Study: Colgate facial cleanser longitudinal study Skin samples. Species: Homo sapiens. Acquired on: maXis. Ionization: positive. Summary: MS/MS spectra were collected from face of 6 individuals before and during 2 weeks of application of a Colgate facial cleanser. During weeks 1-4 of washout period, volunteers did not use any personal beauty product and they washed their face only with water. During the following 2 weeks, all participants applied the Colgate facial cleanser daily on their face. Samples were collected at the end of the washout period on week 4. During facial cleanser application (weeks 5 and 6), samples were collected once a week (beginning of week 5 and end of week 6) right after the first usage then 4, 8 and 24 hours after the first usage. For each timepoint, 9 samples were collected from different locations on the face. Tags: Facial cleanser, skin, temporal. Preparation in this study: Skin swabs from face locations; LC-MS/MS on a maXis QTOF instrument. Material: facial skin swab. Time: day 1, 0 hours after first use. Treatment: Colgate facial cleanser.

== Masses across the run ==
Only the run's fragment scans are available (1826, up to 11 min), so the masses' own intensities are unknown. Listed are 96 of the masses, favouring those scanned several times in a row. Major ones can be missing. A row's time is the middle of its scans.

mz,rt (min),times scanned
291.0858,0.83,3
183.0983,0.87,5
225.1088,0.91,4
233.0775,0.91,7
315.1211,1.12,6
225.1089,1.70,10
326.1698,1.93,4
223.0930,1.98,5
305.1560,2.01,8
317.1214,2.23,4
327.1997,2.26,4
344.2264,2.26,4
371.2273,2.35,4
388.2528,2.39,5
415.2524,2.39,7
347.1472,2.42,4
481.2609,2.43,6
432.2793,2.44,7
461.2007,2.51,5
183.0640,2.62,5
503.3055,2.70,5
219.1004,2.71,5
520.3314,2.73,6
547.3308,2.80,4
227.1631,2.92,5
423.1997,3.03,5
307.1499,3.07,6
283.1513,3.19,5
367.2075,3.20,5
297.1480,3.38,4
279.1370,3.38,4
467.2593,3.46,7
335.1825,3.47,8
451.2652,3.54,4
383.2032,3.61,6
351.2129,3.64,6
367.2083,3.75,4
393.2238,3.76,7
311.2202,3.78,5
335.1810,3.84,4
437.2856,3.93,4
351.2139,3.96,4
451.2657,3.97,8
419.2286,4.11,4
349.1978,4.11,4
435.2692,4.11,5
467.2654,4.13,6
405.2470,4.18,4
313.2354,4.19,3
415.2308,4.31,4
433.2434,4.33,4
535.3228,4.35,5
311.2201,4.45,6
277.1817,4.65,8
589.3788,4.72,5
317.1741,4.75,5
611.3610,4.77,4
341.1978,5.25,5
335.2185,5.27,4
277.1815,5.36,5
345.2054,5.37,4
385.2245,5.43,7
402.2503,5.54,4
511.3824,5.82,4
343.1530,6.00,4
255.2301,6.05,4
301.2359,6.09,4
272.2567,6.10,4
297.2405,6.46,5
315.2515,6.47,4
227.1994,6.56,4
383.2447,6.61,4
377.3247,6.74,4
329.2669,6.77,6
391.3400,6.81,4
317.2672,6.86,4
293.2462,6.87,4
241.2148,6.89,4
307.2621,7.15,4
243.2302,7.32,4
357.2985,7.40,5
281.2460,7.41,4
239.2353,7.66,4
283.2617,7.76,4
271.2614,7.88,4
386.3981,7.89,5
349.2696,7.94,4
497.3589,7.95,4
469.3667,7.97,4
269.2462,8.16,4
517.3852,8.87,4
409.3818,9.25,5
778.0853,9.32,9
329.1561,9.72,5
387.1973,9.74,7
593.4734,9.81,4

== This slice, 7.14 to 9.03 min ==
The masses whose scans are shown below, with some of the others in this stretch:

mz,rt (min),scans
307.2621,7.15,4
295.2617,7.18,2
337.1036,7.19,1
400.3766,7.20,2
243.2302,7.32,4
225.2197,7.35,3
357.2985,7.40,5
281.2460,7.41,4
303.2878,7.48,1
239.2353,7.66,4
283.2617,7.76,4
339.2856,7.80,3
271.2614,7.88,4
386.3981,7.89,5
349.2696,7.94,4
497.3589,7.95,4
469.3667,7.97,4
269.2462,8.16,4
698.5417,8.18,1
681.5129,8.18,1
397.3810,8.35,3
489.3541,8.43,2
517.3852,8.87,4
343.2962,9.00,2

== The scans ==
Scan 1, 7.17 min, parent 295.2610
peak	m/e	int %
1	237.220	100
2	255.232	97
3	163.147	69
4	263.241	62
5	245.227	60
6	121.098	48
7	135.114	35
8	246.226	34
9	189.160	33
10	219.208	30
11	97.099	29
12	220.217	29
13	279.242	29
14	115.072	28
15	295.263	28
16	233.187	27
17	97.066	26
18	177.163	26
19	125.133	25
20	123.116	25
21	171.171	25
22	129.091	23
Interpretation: Tentative composition C19H35O2+. A better scan would help confirm this.

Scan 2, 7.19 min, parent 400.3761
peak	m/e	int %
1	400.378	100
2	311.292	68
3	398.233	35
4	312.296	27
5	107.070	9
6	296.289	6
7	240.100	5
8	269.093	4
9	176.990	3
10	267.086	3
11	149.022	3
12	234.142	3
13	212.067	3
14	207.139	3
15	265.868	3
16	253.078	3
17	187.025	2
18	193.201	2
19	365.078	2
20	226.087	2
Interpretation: Tentative composition C24H50NO3+. A better scan would help confirm this.
Peaks: 400.378 = C24H50NO3+ precursor; 311.292 = C20H39O2+; 107.070 = C4H11O3+
Candidates for C24H50NO3 [M]+, with the chance of each: 2-hydroxyethyl-dimethyl-(2-octadecanoyloxyethyl)azanium, CCCCCCCCCCCCCCCCCC(=O)OCC[N+](C)(C)CCO 33%; other 67%

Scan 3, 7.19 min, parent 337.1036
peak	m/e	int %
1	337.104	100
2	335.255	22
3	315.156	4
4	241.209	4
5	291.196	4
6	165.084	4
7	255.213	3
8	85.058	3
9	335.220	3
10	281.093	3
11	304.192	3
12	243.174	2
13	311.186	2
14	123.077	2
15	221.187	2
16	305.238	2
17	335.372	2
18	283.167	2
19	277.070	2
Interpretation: Composition C18H18NaO5+; not identified further. Another ion of the same compound would help confirm this.

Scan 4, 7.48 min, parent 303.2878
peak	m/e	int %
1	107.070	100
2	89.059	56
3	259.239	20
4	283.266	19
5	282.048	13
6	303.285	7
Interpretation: Likely formula C18H38O3 ([M+H]+, ion C18H39O3+).
Peaks: 303.285 = C18H39O3+ precursor; 107.070 = C4H11O3+
Candidates for C18H38O3 [M+H]+, with the chance of each: 2-(2-tetradecoxyethoxy)ethanol, CCCCCCCCCCCCCCOCCOCCO 48%; other 52%

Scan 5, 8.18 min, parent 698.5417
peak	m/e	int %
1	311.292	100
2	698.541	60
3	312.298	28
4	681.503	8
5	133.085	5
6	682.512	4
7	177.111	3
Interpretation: Tentatively CCCCCCCCCCCCCCCCCC(=O)OCCOCCOCCOCCOCCOCCOCCOCCOCCO or a related isomer (C36H72O11, [M+NH4]+). Class: Fatty Acyls.
Peaks: 698.541 = C36H76NO11+ precursor; 311.292 = C20H39O2+; 133.085 = C6H13O3+

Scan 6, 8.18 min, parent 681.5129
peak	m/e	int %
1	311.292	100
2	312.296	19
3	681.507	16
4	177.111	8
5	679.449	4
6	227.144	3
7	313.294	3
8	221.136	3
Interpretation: Elutes with scan 5, and together they fit one molecule, C36H72O11, as [M+NH4]+ there and [M+H]+ here. That would make the ion C36H73O11+.
Peaks: 681.507 = C36H73O11+ precursor; 311.292 = C20H39O2+; 177.111 = C8H17O4+
Candidates for C36H72O11 [M+H]+, with the chance of each: CCCCCCCCCCCCCCCCCC(=O)OCCOCCOCCOCCOCCOCCOCCOCCOCCO 47%; other 53%

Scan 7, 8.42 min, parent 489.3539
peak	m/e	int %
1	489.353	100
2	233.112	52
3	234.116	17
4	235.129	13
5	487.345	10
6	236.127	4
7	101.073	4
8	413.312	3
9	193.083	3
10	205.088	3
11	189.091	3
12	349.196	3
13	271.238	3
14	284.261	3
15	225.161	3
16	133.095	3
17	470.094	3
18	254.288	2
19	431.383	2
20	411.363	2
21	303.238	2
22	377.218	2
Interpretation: Likely formula C28H50O5 ([M+Na]+, ion C28H50NaO5+).
Peaks: 489.353 = C28H50NaO5+ precursor; 349.196 = C18H30NaO5+; 235.129 = C12H20NaO3+; 233.112 = C12H18NaO3+; 193.083 = C9H14NaO3+

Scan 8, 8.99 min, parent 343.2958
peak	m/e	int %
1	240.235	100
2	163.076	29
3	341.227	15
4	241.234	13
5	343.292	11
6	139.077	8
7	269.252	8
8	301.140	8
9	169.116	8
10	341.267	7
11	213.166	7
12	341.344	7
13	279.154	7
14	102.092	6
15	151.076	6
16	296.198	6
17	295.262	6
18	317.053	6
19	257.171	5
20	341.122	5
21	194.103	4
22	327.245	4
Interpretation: Composition C19H39N2O3+; not identified further.

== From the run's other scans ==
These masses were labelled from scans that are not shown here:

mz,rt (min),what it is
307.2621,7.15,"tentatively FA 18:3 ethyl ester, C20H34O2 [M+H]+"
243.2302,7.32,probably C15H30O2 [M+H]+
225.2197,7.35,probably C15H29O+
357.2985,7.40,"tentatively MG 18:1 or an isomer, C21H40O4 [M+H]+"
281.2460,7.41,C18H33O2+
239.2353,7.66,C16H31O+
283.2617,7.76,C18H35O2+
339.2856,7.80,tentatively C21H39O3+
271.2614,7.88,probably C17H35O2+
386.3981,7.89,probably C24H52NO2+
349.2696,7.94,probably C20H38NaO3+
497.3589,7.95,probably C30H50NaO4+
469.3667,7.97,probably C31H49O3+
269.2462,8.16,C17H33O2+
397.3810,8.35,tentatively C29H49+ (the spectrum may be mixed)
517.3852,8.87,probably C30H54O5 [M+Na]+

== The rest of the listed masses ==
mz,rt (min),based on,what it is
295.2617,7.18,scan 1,tentatively C19H35O2+
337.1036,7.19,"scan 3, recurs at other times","probably C18H18NaO5+ (perhaps background, or a peak's tail)"
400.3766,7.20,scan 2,tentatively C24H50NO3+
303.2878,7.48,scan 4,probably C18H38O3 [M+H]+
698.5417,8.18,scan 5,"tentatively CCCCCCCCCCCCCCCCCC(=O)OCCOCCOCCOCCOCCOCCOCCOCCOCCO or an isomer, C36H72O11 [M+NH4]+, usually a lab contaminant"
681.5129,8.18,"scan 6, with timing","probably [M+H]+ of the molecule that gives 698.5417 (C36H72O11), usually a lab contaminant"
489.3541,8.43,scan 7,probably C28H50O5 [M+Na]+
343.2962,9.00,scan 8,probably C19H39N2O3+

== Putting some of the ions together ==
- At 8.18 min, 2 masses probably come from one molecule, tentatively CCCCCCCCCCCCCCCCCC(=O)OCCOCCOCCOCCOCCOCCOCCOCCOCCO or an isomer (C36H72O11), usually a lab contaminant: 698.5417 [M+NH4]+ and 681.5129 [M+H]+.